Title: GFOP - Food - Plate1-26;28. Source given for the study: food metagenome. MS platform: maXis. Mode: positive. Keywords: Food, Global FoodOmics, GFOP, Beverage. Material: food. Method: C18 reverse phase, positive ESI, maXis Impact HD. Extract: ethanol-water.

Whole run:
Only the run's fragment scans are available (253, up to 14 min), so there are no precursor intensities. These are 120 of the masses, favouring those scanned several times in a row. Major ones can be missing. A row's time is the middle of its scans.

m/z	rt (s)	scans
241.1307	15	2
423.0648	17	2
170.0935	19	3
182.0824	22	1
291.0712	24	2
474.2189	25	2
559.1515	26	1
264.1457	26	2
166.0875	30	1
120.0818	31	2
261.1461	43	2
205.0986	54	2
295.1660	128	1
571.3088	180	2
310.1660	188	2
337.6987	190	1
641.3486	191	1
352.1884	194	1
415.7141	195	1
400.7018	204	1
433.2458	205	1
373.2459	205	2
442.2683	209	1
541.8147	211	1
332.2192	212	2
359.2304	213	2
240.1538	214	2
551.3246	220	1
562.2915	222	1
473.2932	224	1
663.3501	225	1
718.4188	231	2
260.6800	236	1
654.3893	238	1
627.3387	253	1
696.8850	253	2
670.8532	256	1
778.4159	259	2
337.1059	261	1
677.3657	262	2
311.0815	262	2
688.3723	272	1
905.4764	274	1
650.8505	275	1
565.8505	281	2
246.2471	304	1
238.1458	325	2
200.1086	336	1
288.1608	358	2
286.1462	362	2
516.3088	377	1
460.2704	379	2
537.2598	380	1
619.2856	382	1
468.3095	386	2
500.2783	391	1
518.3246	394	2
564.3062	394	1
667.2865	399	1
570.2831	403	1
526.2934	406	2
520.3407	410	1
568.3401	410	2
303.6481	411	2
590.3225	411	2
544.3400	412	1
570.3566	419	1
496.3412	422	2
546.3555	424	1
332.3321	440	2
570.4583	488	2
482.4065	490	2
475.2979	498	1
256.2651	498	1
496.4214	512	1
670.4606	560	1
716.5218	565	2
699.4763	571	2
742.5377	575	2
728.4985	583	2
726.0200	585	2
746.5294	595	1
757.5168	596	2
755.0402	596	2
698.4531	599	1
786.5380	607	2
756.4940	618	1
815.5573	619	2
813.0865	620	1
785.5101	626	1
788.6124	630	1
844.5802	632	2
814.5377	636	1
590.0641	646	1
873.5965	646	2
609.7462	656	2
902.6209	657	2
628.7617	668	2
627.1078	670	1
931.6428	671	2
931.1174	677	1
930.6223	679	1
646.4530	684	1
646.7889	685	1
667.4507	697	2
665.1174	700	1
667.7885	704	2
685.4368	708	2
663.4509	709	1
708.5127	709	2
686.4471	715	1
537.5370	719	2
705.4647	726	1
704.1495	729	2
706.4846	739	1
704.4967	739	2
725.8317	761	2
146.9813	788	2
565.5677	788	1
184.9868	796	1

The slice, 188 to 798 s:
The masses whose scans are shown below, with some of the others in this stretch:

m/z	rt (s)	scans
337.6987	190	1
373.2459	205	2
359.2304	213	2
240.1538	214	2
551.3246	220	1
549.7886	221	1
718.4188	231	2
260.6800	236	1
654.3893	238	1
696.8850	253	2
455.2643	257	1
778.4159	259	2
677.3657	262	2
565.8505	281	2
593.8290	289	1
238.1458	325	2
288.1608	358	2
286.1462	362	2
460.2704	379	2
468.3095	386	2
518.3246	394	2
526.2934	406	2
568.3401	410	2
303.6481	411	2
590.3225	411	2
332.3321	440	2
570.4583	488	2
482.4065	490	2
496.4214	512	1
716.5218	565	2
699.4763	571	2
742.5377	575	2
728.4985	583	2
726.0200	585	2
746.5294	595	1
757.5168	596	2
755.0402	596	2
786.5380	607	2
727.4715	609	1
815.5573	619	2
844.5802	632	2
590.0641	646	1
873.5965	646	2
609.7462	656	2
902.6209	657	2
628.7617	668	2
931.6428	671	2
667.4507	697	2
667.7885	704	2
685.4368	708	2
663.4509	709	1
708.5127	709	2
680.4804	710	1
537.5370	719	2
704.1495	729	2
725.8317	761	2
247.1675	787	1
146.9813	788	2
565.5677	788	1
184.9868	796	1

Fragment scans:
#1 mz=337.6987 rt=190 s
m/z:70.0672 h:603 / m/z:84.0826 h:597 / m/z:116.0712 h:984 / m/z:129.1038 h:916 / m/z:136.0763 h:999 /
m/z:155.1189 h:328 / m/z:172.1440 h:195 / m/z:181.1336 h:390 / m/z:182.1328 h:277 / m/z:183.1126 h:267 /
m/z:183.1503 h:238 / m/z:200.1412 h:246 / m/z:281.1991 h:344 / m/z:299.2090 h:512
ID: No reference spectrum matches. No formula scored well. Fragments with one fitting formula: 116.0712 C5H10NO2+, 84.0826 C5H10N+, 70.0672 C4H8N+. Often a marker: 84.0826 (lysine or pipecolate immonium), 70.0672 (proline immonium); isomers are possible.

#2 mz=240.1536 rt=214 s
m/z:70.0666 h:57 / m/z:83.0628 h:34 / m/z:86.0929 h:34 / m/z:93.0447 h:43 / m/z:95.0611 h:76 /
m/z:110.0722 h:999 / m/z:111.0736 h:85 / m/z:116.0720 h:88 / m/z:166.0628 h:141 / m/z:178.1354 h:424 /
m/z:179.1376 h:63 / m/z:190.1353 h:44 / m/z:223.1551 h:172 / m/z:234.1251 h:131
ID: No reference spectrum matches. Tentative formulas, best first: C12H22N3S+ 0.12. Fragments with one fitting formula: 70.0666 C4H8N+.

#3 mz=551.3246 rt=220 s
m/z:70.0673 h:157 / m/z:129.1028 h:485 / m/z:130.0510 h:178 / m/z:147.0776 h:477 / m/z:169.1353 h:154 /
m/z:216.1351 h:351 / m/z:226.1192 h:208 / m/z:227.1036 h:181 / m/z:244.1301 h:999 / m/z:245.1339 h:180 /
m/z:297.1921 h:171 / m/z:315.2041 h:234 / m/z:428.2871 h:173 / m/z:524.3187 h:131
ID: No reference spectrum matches. No formula scored well. Precursor loses HCN to 524.3187. Fragments with one fitting formula: 130.0510 C5H8NO3+, 70.0673 C4H8N+. Often a marker: 70.0673 (proline immonium); isomers are possible.

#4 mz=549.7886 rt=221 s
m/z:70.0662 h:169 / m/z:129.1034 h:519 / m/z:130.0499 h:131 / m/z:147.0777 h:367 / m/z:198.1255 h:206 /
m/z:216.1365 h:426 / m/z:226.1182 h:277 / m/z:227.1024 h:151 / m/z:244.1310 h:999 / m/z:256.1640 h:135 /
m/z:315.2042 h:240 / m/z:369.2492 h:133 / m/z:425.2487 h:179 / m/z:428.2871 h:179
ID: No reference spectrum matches. No formula scored well. Fragments with one fitting formula: 70.0662 C4H8N+. Often a marker: 70.0662 (proline immonium); isomers are possible.

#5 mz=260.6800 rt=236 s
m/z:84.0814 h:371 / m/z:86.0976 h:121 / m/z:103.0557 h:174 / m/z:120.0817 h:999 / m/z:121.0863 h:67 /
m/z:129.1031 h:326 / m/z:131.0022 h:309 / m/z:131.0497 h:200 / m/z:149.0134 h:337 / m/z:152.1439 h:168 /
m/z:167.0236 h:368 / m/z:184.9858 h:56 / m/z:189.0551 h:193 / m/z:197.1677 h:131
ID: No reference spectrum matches. No formula scored well.

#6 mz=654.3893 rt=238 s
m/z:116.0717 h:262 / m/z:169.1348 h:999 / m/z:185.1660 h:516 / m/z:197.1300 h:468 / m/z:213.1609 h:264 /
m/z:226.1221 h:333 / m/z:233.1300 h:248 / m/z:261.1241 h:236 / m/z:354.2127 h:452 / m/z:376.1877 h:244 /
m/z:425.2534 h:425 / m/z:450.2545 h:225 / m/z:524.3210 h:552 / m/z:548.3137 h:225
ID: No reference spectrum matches. No formula scored well. Fragments with one fitting formula: 116.0717 C5H10NO2+.

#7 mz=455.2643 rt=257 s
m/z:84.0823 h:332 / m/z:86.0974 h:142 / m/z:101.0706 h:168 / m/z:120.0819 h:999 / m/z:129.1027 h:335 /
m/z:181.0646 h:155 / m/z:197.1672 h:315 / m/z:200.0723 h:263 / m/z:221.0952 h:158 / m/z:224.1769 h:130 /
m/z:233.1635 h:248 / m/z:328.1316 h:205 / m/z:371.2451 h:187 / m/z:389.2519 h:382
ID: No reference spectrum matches. No formula scored well. Fragments with one fitting formula: 120.0819 C8H10N+, 101.0706 C4H9N2O+, 86.0974 C5H12N+, 84.0823 C5H10N+. Often a marker: 120.0819 (phenylalanine immonium), 84.0823 (lysine or pipecolate immonium); isomers are possible.

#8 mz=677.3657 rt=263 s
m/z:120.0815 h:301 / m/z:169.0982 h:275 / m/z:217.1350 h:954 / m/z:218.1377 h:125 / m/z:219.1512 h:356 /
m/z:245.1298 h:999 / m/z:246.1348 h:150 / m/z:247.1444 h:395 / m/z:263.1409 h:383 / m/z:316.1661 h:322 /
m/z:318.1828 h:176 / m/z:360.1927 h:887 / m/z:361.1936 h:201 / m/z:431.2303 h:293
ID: [M+H]+ of C36H48N6O7; probably CC(NC(=O)C(NC(=O)C(N)Cc1ccccc1)C(C)C)C(=O)N1CCCC1C(=O)NC(Cc1ccccc1)C(=O)N1CCCC1C(=O)O or a near isomer. Confidence 0.76. Likely class: Polypeptides.
Fragment ions: 120.0815 C8H10N+; 169.0982 C8H13N2O2+; 217.1350 C13H17N2O+; 219.1512 C13H19N2O+; 245.1298 C14H17N2O2+; 263.1409 C14H19N2O3+

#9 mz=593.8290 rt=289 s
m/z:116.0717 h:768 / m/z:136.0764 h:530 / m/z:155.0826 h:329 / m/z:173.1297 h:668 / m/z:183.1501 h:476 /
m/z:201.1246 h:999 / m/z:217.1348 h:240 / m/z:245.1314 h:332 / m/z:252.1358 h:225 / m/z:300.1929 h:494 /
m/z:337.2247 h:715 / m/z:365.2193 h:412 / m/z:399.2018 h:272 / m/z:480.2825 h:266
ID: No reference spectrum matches. No formula scored well. Fragments with one fitting formula: 116.0717 C5H10NO2+.

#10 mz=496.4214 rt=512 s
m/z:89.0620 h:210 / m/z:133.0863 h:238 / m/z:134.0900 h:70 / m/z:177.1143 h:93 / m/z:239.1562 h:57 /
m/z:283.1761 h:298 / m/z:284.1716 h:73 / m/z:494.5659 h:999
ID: Ion C26H58NO7+, likely [M+NH4]+ of C26H54O7; structure open.

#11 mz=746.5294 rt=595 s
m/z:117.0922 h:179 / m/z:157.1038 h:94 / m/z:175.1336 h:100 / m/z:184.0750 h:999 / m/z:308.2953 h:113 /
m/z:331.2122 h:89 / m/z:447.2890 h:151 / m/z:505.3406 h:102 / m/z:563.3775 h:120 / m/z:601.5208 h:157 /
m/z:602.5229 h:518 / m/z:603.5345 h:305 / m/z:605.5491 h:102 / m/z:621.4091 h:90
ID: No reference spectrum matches. Tentative formulas, best first: C40H77NO9P+ 0.09.

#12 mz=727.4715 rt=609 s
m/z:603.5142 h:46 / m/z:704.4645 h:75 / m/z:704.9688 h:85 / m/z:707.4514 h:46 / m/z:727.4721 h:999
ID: Ion formula C38H73KO8P+; adduct and structure open. This ion alone may not settle the call.

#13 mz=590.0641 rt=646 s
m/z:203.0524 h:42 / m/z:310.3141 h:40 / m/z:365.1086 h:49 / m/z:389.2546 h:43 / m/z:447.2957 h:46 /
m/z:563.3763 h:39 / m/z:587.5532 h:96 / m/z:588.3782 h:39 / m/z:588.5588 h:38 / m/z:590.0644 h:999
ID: Reads as inorganic or metal-containing ion. This scan alone may not settle the call. Confidence 0.78.

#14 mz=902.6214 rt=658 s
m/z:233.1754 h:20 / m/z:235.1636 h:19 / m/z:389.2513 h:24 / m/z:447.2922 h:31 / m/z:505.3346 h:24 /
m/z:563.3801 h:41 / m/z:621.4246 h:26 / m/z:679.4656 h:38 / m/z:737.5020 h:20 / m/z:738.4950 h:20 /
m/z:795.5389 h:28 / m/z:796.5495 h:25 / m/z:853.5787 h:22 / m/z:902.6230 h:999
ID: Ion formula probably C48H89NO12P+. This scan alone may not settle the call. Confidence 0.70.
Fragment ions: 233.1754 C12H25O4+; 505.3346 C26H50O7P+; 738.4950 C37H73NO11P+ (C11H16O lost); 796.5495 C44H79NO9P+ (C4H10O3 lost); 902.6230 precursor

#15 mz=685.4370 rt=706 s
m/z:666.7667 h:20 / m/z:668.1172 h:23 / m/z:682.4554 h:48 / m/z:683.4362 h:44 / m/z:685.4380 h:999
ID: Ion formula C42H63NaO4P+; adduct and structure open. This ion alone may not settle the call.

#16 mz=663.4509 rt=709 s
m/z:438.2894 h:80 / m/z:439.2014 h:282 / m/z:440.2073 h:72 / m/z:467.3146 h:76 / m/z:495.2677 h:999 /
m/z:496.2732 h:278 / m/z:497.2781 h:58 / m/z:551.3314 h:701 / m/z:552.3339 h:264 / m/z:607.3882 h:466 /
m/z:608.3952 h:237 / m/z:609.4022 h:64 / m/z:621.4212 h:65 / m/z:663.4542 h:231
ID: Ion formula probably C42H64O4P+. This scan alone may not settle the call. Confidence 0.83.
Fragment ions: 495.2677 C30H40O4P+ (C12H24 lost); 551.3314 C34H48O4P+ (C8H16 lost)

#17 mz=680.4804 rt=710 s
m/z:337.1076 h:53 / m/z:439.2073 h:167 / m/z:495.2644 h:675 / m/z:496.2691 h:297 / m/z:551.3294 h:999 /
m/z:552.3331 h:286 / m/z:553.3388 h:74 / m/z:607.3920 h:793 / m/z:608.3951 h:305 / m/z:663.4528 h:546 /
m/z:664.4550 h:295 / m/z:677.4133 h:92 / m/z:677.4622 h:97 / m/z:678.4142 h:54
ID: Ion formula probably C42H67NO4P+. Confidence 0.74. Likely class: Organic phosphoric acids and derivatives.
Fragment ions: 439.2073 C26H32O4P+; 551.3294 C34H48O4P+ (C8H19N lost); 607.3920 C38H56O4P+ (C4H11N lost); 663.4528 C42H64O4P+ (NH3 lost); 664.4550 C41H63NO4P+ (CH4 lost)

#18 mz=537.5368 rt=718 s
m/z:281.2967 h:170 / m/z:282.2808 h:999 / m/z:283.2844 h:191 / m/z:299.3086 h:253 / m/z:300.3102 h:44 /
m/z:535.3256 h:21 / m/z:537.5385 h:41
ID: Tentatively N-[2-(hexadecanoylamino)ethyl]hexadecanamide, CCCCCCCCCCCCCCCC(=O)NCCNC(=O)CCCCCCCCCCCCCCC or a related isomer (C34H68N2O2, [M+H]+). Confidence 0.68. Likely class: Fatty Acyls.
Fragment ions: 281.2967 C18H37N2+; 282.2808 C18H36NO+; 299.3086 C18H39N2O+; 537.5385 precursor

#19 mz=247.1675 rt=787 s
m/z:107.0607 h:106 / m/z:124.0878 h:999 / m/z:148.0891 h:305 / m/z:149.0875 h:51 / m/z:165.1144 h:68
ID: Ion formula probably C12H19N6+. Confidence 0.74.
Fragment ions: 107.0607 C6H7N2+ (C6H12N4 lost); 124.0878 C6H10N3+ (C6H9N3 lost); 148.0891 C8H10N3+ (C4H9N3 lost); 165.1144 C8H13N4+ (C4H6N2 lost)

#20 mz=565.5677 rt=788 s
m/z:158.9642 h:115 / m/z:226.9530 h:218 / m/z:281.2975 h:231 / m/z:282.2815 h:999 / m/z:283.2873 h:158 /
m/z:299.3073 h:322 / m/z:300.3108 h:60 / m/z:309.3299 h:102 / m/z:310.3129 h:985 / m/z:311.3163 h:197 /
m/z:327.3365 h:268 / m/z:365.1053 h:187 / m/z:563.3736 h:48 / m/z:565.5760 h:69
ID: Tentatively N-[2-(hexadecanoylamino)ethyl]octadecanamide, CCCCCCCCCCCCCCCCCC(=O)NCCNC(=O)CCCCCCCCCCCCCCC or a related isomer (C36H72N2O2, [M+H]+). Confidence 0.63.
Fragment ions: 281.2975 C18H37N2+; 282.2815 C18H36NO+; 299.3073 C18H39N2O+; 309.3299 C20H41N2+; 310.3129 C20H40NO+; 327.3365 C20H43N2O+; 565.5760 precursor

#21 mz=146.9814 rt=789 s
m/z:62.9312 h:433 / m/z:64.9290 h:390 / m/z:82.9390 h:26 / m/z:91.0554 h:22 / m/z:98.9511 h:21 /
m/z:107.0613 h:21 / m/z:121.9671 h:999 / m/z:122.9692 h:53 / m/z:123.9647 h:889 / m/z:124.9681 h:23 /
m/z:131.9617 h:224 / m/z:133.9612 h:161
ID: Reads as inorganic or metal-containing ion. Confidence 0.80.

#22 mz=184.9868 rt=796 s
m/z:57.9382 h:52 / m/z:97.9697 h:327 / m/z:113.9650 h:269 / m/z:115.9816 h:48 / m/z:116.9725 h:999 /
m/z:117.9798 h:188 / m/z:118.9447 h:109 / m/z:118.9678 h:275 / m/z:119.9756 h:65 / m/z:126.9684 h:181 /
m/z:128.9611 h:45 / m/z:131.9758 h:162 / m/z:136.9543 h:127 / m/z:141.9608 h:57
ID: Reads as inorganic or metal-containing ion. Confidence 0.80.

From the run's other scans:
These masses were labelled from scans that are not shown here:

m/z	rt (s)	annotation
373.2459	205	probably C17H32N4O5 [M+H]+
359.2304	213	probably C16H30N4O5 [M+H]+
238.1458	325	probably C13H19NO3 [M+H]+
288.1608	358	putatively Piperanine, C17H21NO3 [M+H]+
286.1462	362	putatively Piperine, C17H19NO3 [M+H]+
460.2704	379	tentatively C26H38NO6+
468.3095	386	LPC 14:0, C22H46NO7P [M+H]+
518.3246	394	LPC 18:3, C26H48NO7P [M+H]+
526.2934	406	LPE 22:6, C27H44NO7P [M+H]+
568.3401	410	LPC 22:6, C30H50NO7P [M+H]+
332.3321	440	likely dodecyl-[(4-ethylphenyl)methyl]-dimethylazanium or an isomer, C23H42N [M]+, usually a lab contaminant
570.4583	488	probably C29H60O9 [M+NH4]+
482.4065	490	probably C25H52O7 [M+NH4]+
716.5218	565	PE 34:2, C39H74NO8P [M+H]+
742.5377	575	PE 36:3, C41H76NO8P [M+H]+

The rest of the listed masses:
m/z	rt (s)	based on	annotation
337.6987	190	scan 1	unknown
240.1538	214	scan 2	unknown
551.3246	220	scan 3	unknown
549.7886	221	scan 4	unknown
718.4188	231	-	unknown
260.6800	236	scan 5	unknown
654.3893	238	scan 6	unknown
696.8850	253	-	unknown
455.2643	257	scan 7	unknown
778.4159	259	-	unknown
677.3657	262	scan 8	likely CC(NC(=O)C(NC(=O)C(N)Cc1ccccc1)C(C)C)C(=O)N1CCCC1C(=O)NC(Cc1ccccc1)C(=O)N1CCCC1C(=O)O or an isomer, C36H48N6O7 [M+H]+
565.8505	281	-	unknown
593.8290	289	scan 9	unknown
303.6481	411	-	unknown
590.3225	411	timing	probably [M+Na]+ of the molecule that gives 568.3401 (LPC 22:6)
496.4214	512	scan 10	probably C26H54O7 [M+NH4]+
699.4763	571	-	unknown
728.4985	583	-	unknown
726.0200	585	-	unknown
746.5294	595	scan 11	unknown
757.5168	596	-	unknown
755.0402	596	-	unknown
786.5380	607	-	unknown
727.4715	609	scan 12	probably C38H73KO8P+
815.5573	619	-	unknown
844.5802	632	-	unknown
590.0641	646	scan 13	probably an inorganic or metal-containing ion
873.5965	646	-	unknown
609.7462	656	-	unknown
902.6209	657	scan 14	tentatively C48H89NO12P+
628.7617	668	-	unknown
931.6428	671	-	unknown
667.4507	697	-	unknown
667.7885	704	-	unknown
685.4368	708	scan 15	probably C42H63NaO4P+
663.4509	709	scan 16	tentatively C42H64O4P+
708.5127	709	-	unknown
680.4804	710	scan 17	tentatively C42H67NO4P+
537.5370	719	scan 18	tentatively N-[2-(hexadecanoylamino)ethyl]hexadecanamide or an isomer, C34H68N2O2 [M+H]+, usually a lab contaminant
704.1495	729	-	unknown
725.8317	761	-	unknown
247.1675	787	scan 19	tentatively C12H19N6+
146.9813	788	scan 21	probably an inorganic or metal-containing ion
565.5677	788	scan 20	tentatively N-[2-(hexadecanoylamino)ethyl]octadecanamide or an isomer, C36H72N2O2 [M+H]+, usually a lab contaminant
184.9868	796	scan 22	probably an inorganic or metal-containing ion

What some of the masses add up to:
- At 410 s, 2 masses probably come from one molecule, LPC 22:6 (C30H50NO7P): 568.3401 [M+H]+ and 590.3225 [M+Na]+.